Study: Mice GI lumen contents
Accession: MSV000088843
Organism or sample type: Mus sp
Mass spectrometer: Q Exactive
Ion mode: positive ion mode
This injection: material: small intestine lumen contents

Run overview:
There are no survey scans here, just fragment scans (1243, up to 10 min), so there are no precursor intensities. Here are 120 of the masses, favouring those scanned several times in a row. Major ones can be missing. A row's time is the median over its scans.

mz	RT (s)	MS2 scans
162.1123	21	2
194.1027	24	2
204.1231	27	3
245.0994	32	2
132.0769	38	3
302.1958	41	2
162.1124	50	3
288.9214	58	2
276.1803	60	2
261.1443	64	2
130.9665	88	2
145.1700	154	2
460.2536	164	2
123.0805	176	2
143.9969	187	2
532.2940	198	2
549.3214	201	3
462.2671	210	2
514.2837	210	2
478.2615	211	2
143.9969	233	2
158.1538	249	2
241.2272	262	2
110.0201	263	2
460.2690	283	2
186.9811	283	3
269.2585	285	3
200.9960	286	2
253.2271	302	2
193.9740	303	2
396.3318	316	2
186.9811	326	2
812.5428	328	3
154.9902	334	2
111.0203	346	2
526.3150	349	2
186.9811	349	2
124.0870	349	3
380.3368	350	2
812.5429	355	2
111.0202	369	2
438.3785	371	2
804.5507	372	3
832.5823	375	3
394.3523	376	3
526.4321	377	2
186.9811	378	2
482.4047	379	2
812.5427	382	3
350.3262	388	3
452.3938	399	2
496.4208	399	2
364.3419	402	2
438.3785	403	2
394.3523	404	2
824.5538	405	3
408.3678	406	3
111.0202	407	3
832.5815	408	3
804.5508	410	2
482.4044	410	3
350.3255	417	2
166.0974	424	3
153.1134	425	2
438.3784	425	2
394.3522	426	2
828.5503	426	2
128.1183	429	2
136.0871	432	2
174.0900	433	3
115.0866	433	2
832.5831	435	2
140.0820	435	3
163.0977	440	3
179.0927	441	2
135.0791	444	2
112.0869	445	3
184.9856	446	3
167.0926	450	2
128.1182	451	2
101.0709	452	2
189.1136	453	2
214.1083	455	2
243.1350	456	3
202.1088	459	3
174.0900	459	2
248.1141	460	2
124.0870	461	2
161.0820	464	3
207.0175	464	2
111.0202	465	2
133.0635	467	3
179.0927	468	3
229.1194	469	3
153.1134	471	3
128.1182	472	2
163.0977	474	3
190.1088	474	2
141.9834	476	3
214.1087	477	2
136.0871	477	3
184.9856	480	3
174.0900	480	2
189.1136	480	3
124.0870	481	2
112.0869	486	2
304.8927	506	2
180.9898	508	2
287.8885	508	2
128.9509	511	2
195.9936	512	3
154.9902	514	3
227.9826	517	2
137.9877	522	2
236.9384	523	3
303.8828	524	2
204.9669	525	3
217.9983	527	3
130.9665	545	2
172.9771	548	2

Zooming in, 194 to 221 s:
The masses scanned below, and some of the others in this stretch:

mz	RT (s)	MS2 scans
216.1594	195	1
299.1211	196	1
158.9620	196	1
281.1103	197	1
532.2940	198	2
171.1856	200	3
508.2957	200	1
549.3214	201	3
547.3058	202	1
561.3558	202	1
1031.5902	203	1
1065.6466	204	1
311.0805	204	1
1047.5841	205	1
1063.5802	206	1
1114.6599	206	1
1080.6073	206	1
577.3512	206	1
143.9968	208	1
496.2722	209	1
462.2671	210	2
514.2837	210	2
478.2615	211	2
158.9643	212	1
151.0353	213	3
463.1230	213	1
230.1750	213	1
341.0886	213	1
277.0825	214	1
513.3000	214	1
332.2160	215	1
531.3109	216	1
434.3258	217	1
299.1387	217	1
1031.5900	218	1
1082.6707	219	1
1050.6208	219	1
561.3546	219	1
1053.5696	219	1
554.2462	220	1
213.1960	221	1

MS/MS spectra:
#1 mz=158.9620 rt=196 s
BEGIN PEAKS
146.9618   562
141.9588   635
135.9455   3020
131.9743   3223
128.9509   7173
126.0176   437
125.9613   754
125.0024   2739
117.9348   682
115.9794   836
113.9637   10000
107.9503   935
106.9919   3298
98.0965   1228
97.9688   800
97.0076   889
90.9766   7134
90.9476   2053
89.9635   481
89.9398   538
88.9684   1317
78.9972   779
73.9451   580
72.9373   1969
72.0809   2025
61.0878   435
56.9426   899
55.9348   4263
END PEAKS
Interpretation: Reads as salt cluster ion. Confidence 0.80.

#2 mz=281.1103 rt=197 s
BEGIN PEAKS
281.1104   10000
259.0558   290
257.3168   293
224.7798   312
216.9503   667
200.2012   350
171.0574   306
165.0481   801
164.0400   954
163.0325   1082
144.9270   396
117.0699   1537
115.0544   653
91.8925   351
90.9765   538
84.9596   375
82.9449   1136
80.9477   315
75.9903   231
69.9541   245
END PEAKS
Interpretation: Ion formula C17H17N2S+; adduct and structure open. This ion alone may not settle the call.

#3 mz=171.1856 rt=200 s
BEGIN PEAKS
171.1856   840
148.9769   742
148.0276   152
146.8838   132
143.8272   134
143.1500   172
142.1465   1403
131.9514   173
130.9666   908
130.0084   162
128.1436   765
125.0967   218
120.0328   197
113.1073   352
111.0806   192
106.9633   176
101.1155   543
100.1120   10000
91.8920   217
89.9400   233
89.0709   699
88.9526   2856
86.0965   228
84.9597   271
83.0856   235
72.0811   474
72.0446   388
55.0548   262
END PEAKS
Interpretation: Likely formula C10H22N2 ([M+H]+, ion C10H23N2+). Confidence 0.87.
Peaks: 72.0811 = C4H10N+ (loss of C6H13N); 100.1120 = C6H14N+ (loss of C4H9N); 128.1436 = C8H18N+ (loss of C2H5N); 171.1856 = C10H23N2+ (precursor)
Structure candidates for C10H22N2 [M+H]+, most likely first: N,N,N',N'-tetraethylethene-1,2-diamine, CCN(C=CN(CC)CC)CC 17%; other 83%

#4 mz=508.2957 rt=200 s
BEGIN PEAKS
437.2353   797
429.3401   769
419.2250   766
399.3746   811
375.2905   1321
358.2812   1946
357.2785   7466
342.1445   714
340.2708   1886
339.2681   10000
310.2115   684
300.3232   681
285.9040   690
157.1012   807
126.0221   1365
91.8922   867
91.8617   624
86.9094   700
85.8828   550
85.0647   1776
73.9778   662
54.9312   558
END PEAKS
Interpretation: Low-mass fragments fit 157.1012 C12H13+, 85.0647 C5H9O+.

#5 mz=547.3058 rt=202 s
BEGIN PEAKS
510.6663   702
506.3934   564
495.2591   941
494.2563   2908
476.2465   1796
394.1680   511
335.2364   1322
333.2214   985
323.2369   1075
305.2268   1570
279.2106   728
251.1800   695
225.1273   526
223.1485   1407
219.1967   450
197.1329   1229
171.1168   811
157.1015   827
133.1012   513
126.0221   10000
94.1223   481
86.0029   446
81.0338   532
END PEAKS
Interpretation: Tentative composition C26H47N2O8S+. A better scan would help confirm this. Confidence 0.76.
Peaks: 81.0338 = C5H5O+; 126.0221 = C2H8NO3S+; 133.1012 = C10H13+; 157.1015 = C12H13+; 171.1168 = C13H15+; 197.1329 = C15H17+; 223.1485 = C17H19+; 251.1800 = C19H23+; 305.2268 = C23H29+; 476.2465 = C26H38NO5S+; 494.2563 = C26H40NO6S+ (loss of 2 H2O + NH3)

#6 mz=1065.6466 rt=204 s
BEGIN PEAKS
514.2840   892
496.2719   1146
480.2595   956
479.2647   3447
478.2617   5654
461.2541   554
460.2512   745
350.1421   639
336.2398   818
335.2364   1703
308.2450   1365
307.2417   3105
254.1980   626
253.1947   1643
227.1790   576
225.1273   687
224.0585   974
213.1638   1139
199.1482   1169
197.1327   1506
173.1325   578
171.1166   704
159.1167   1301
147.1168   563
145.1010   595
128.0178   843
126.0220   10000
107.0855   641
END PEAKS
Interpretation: Low-mass fragments fit 173.1325 C13H17+, 171.1166 C13H15+, 159.1167 C12H15+, 147.1168 C11H15+, 145.1010 C11H13+, 107.0855 C8H11+.

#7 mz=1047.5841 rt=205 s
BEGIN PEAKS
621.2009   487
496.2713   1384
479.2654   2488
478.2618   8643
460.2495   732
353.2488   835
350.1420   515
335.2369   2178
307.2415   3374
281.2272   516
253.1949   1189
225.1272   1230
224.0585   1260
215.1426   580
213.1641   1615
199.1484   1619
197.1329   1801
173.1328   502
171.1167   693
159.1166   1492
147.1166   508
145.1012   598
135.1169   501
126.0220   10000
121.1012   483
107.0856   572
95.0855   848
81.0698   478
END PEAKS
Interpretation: Low-mass fragments fit 173.1328 C13H17+, 171.1167 C13H15+, 159.1166 C12H15+, 147.1166 C11H15+, 145.1012 C11H13+, 135.1169 C10H15+, 107.0856 C8H11+, 95.0855 C7H11+.

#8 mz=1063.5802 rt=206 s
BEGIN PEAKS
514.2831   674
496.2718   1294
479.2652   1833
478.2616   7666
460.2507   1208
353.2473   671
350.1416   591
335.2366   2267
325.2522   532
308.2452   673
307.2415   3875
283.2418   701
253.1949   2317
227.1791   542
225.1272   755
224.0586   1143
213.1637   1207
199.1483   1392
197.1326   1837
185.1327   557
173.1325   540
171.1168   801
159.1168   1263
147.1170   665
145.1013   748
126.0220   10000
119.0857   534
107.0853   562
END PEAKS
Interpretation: Tentative composition C52H91N2O16S2+. Confidence 0.80.
Peaks: 107.0853 = C8H11+; 119.0857 = C9H11+; 126.0220 = C2H8NO3S+; 145.1013 = C11H13+; 147.1170 = C11H15+; 159.1168 = C12H15+; 171.1168 = C13H15+; 173.1325 = C13H17+; 185.1327 = C14H17+; 197.1326 = C15H17+; 199.1483 = C15H19+; 213.1637 = C16H21+; 224.0586 = C7H14NO5S+; 227.1791 = C17H23+; 253.1949 = C19H25+; 283.2418 = C21H31+; 325.2522 = C23H33O+; 350.1416 = C18H24NO4S+; 460.2507 = C26H38NO4S+; 478.2616 = C26H40NO5S+; 514.2831 = C26H44NO7S+

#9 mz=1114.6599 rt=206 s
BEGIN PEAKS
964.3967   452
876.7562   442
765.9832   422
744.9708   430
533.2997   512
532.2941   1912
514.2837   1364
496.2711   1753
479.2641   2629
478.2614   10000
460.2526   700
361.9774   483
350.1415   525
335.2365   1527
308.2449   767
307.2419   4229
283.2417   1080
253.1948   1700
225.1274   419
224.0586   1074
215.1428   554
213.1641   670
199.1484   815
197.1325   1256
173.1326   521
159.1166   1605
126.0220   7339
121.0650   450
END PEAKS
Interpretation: Low-mass fragments fit 173.1326 C13H17+, 159.1166 C12H15+.

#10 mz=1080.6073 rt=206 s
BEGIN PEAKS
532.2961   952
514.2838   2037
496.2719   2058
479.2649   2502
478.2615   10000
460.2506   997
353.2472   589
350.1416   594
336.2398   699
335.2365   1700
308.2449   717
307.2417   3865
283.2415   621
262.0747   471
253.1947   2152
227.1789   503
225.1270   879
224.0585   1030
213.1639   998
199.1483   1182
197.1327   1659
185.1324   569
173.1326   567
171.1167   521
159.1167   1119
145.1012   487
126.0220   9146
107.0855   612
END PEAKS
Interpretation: Tentative composition C52H94N3O16S2+. Confidence 0.69. Likely class: Steroids and steroid derivatives. This ion alone may not settle the call.
Peaks: 107.0855 = C8H11+; 126.0220 = C2H8NO3S+; 145.1012 = C11H13+; 159.1167 = C12H15+; 171.1167 = C13H15+; 173.1326 = C13H17+; 185.1324 = C14H17+; 197.1327 = C15H17+; 199.1483 = C15H19+; 213.1639 = C16H21+; 224.0585 = C7H14NO5S+; 227.1789 = C17H23+; 253.1947 = C19H25+; 262.0747 = C10H16NO5S+; 283.2415 = C21H31+; 496.2719 = C26H42NO6S+

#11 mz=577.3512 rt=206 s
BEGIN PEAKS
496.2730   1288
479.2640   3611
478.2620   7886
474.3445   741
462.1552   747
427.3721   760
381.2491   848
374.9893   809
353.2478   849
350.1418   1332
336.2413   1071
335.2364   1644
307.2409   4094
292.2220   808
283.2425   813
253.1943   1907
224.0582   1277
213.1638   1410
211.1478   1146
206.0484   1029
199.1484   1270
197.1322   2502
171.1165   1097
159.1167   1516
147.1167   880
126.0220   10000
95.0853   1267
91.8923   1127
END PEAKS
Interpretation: Likely formula C28H49NO8S ([M+NH4]+, ion C28H53N2O8S+). Confidence 0.86.
Peaks: 95.0853 = C7H11+; 126.0220 = C2H8NO3S+; 147.1167 = C11H15+; 159.1167 = C12H15+; 171.1165 = C13H15+; 197.1322 = C15H17+; 199.1484 = C15H19+; 206.0484 = C7H12NO4S+; 211.1478 = C16H19+; 213.1638 = C16H21+; 224.0582 = C7H14NO5S+; 253.1943 = C19H25+; 283.2425 = C21H31+; 335.2364 = C16H35N2O3S+; 336.2413 = C19H32N2O3+•; 353.2478 = C16H37N2O4S+; 381.2491 = C18H37O8+ (loss of C10H16N2S); 427.3721 = C25H51N2OS+ (loss of C3H2O7); 478.2620 = C26H40NO5S+; 496.2730 = C26H42NO6S+

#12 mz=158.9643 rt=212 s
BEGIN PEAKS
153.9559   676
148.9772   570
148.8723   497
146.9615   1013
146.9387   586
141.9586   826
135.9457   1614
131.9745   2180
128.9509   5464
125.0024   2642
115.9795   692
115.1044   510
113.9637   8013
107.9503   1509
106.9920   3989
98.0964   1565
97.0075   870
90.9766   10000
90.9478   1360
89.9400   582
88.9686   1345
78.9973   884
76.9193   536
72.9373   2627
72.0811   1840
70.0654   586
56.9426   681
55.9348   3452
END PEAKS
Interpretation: Reads as salt cluster ion. A better scan would help confirm this. Confidence 0.78.

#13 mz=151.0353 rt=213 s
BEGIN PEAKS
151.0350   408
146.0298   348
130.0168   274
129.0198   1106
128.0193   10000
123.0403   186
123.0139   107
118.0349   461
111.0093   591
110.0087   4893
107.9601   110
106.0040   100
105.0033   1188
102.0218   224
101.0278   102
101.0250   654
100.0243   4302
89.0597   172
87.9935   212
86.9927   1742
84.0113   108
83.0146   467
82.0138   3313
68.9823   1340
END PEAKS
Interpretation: Likely magnesium adduct ion: MgC5H7N2O2+. Confidence 0.79.

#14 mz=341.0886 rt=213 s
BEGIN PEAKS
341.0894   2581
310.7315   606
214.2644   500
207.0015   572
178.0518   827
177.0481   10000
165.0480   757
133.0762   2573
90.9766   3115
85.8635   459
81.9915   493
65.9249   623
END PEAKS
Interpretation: Likely formula C17H16N4S2 ([M+H]+, ion C17H17N4S2+). Confidence 0.86.
Peaks: 133.0762 = C8H9N2+; 165.0480 = C8H9N2S+ (loss of C9H8N2S); 177.0481 = C9H9N2S+ (loss of C8H8N2S); 341.0894 = C17H17N4S2+ (precursor)
Structure candidates for C17H16N4S2 [M+H]+, most likely first: Cc1ccc2nc(SCSc3nc4ccc(C)cc4[nH]3)[nH]c2c1 (in silico) 14%; Cn1c(SCSc2nc3ccccc3n2C)nc2ccccc21 8%; other 78%

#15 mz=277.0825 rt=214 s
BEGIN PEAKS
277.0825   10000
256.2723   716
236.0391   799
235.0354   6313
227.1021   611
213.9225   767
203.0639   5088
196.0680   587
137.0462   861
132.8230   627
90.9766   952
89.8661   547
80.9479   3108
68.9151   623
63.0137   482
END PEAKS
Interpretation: Mass differences fit C3H6 to 235.0354. Low-mass fragments fit 137.0462 C5H5N4O+.

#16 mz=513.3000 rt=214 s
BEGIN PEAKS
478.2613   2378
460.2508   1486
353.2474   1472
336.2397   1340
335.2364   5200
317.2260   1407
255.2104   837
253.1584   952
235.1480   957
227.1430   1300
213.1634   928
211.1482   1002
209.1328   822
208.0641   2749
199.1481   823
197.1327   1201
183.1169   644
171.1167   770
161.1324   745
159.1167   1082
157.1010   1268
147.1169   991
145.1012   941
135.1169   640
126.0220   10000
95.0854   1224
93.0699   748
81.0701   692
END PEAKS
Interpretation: Tentative composition C26H45N2O6S+. This ion alone may not settle the call. Confidence 0.88.
Peaks: 81.0701 = C6H9+; 93.0699 = C7H9+; 95.0854 = C7H11+; 126.0220 = C2H8NO3S+; 135.1169 = C10H15+; 145.1012 = C11H13+; 147.1169 = C11H15+; 157.1010 = C12H13+; 159.1167 = C12H15+; 161.1324 = C12H17+; 171.1167 = C13H15+; 183.1169 = C14H15+; 197.1327 = C15H17+; 199.1481 = C15H19+; 208.0641 = C7H14NO4S+; 209.1328 = C16H17+; 211.1482 = C16H19+; 213.1634 = C16H21+; 227.1430 = C16H19O+; 255.2104 = C19H27+; 460.2508 = C26H38NO4S+ (loss of 2 H2O + NH3); 478.2613 = C26H40NO5S+ (loss of H2O + NH3)

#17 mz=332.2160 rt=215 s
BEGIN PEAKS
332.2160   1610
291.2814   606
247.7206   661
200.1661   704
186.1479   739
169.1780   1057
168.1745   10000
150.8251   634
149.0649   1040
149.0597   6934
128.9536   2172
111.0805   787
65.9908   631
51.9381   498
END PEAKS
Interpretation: Low-mass fragments fit 168.1745 C11H22N+, 111.0805 C7H11O+.

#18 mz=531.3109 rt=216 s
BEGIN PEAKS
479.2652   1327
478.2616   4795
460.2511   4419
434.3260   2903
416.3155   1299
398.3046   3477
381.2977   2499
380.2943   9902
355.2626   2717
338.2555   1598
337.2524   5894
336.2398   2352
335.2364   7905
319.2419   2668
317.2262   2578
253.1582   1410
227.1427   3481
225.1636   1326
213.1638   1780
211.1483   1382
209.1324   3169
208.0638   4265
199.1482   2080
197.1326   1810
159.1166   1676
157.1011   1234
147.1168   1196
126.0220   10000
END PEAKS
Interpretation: Likely formula C26H43NO7S ([M+NH4]+, ion C26H47N2O7S+). A better scan would help confirm this. Confidence 0.74.
Peaks: 126.0220 = C2H8NO3S+; 147.1168 = C11H15+; 157.1011 = C12H13+; 159.1166 = C12H15+; 197.1326 = C15H17+; 199.1482 = C15H19+; 208.0638 = C7H14NO4S+; 211.1483 = C16H19+; 213.1638 = C16H21+; 225.1636 = C17H21+; 227.1427 = C16H19O+; 355.2626 = C24H35O2+; 434.3260 = C26H44NO4+ (loss of H3NO3S); 460.2511 = C26H38NO4S+; 478.2616 = C26H40NO5S+ (loss of 2 H2O + NH3)
Structure candidates for C26H43NO7S [M+NH4]+, most likely first: CC(CCC(=O)NCCS(=O)(=O)O)C1CCC2C3C(=O)C(O)C4CC(O)CCC4(C)C3CCC12C (in silico) 10%; 7-oxo-taurodeoxycholate, CC(CCC(=O)NCCS(=O)(=O)O)C1CCC2C3C(=O)CC4CC(O)CCC4(C)C3CC(O)C12C 10%; other 80%

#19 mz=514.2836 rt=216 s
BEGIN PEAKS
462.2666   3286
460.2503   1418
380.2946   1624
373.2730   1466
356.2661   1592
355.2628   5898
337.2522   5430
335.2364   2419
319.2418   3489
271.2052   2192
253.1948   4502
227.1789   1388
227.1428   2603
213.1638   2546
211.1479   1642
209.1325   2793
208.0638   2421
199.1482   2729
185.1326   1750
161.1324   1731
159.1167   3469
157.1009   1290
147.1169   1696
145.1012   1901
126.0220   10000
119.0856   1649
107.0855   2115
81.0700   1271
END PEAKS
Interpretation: Tentative composition C26H44NO7S+. Confidence 0.83.
Peaks: 81.0700 = C6H9+; 107.0855 = C8H11+; 119.0856 = C9H11+; 126.0220 = C2H8NO3S+; 145.1012 = C11H13+; 147.1169 = C11H15+; 157.1009 = C12H13+; 159.1167 = C12H15+; 161.1324 = C12H17+; 185.1326 = C14H17+; 199.1482 = C15H19+; 208.0638 = C7H14NO4S+; 209.1325 = C16H17+; 211.1479 = C16H19+; 213.1638 = C16H21+; 227.1428 = C16H19O+; 227.1789 = C17H23+; 253.1948 = C19H25+; 271.2052 = C19H27O+; 319.2418 = C24H31+; 335.2364 = C24H31O+; 337.2522 = C24H33O+; 355.2628 = C24H35O2+; 373.2730 = C24H37O3+ (loss of C2H7NO4S); 460.2503 = C26H38NO4S+ (loss of 3 H2O)

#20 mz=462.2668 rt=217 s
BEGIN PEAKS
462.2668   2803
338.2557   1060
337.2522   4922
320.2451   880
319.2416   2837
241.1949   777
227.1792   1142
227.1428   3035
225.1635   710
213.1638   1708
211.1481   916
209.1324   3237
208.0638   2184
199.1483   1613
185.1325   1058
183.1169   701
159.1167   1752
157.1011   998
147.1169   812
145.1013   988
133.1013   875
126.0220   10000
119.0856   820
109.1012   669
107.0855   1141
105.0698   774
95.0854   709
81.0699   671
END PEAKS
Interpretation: Tentative composition C26H40NO4S+. May be an in-source fragment. Confidence 0.64.
Peaks: 81.0699 = C6H9+; 95.0854 = C7H11+; 105.0698 = C8H9+; 107.0855 = C8H11+; 109.1012 = C8H13+; 119.0856 = C9H11+; 126.0220 = C2H8NO3S+; 133.1013 = C10H13+; 145.1013 = C11H13+; 147.1169 = C11H15+; 157.1011 = C12H13+; 159.1167 = C12H15+; 183.1169 = C14H15+; 185.1325 = C14H17+; 199.1483 = C15H19+; 208.0638 = C7H14NO4S+; 209.1324 = C16H17+; 211.1481 = C16H19+; 213.1638 = C16H21+; 225.1635 = C17H21+; 227.1428 = C16H19O+; 227.1792 = C17H23+; 241.1949 = C18H25+; 319.2416 = C24H31+; 337.2522 = C24H33O+ (loss of C2H7NO3S); 462.2668 = C26H40NO4S+ (precursor)

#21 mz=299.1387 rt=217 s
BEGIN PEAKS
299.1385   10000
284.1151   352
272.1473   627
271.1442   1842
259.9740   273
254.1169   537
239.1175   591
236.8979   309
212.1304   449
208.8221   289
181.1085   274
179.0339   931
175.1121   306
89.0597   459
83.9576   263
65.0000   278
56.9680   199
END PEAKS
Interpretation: Tentative composition C17H19N2O3+. Confidence 0.79.
Peaks: 175.1121 = C12H15O+ (loss of C5H4N2O2); 212.1304 = C14H16N2+•; 239.1175 = C15H15N2O+ (loss of C2H4O2); 254.1169 = C16H16NO2+ (loss of CH3NO); 271.1442 = C16H19N2O2+ (loss of CO); 284.1151 = C16H16N2O3+•; 299.1385 = C17H19N2O3+ (precursor)
Structure candidates for C17H18N2O3 [M+H]+, most likely first: Cc1cc2cc(C3CCC(=O)NC3=O)c(C)nc2cc1CO 13%; other 87%

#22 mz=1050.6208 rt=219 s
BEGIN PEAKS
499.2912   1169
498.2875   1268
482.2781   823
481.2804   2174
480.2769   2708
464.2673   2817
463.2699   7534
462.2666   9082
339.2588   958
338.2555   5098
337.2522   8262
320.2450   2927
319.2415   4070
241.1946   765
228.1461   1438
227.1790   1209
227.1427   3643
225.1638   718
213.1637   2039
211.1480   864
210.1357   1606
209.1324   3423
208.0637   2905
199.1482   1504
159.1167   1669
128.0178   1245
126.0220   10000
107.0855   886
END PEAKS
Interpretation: Low-mass fragments fit 159.1167 C12H15+, 107.0855 C8H11+.

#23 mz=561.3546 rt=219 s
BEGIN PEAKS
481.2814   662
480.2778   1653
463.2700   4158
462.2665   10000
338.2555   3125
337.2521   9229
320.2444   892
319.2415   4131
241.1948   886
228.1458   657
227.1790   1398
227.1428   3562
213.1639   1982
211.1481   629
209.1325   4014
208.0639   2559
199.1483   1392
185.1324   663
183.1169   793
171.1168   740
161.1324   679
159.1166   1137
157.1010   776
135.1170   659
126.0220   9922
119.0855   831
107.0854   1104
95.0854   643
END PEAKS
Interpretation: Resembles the [M+NH4]+ spectrum of Taurocholic acid (CC(CCC(=O)NCCS(=O)(=O)O)C1CCC2C3C(O)CC4CC(O)CCC4(C)C3CC(O)C12C, m/z 533.3255); the precursor differs by +C2H4. Ion C28H53N2O7S+, neutral C28H49NO7S. The scaffold is a hypothesis.
Peaks: 95.0854 = C7H11+; 107.0854 = C8H11+; 119.0855 = C9H11+; 126.0220 = C2H8NO3S+; 135.1170 = C10H15+; 157.1010 = C12H13+; 159.1166 = C12H15+; 161.1324 = C12H17+; 171.1168 = C13H15+; 183.1169 = C14H15+; 185.1324 = C14H17+; 199.1483 = C15H19+; 208.0639 = C7H14NO4S+; 211.1481 = C16H19+; 213.1639 = C16H21+; 227.1428 = C16H19O+; 227.1790 = C17H23+; 241.1948 = C18H25+; 319.2415 = C16H35N2O2S+; 337.2521 = C16H37N2O3S+; 462.2665 = C26H40NO4S+; 480.2778 = C26H42NO5S+

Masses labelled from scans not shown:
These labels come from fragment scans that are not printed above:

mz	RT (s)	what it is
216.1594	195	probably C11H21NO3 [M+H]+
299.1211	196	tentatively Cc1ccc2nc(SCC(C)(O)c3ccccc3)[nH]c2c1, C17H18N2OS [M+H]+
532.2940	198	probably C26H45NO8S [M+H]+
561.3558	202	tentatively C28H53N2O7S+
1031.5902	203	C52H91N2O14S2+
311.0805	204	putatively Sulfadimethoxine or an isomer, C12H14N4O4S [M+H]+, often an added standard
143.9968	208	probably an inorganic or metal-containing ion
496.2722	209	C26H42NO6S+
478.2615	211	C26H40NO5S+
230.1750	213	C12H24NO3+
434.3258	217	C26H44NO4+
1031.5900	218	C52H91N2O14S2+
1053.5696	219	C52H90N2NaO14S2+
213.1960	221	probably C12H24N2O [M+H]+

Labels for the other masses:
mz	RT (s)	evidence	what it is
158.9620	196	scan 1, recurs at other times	probably a salt cluster ion (perhaps background, or a peak's tail)
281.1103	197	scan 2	probably C17H17N2S+
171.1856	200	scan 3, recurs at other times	probably C10H22N2 [M+H]+ (perhaps background, or a peak's tail)
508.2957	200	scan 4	unlabelled
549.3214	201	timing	probably [M+NH4]+ of the molecule that gives 532.2940 (C26H45NO8S)
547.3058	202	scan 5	tentatively C26H47N2O8S+
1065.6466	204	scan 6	unlabelled
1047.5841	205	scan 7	unlabelled
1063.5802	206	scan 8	tentatively C52H91N2O16S2+
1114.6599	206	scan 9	unlabelled
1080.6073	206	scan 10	tentatively C52H94N3O16S2+
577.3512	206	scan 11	probably C28H49NO8S [M+NH4]+
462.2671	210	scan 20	tentatively C26H40NO4S+
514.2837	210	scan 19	tentatively C26H44NO7S+
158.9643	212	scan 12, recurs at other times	probably a salt cluster ion (perhaps background, or a peak's tail)
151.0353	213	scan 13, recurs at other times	probably a magnesium adduct ion (perhaps background, or a peak's tail)
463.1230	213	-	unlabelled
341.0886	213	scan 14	probably C17H16N4S2 [M+H]+
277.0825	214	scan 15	unlabelled
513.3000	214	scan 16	tentatively C26H45N2O6S+
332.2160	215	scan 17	unlabelled
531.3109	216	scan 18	probably C26H43NO7S [M+NH4]+
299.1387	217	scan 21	tentatively C17H19N2O3+
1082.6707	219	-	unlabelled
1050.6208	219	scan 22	unlabelled
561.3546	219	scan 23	probably C28H49NO7S [M+NH4]+
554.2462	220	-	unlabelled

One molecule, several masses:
- At 198 s, 2 masses probably come from one molecule, C26H45NO8S: 532.2940 [M+H]+ and 549.3214 [M+NH4]+.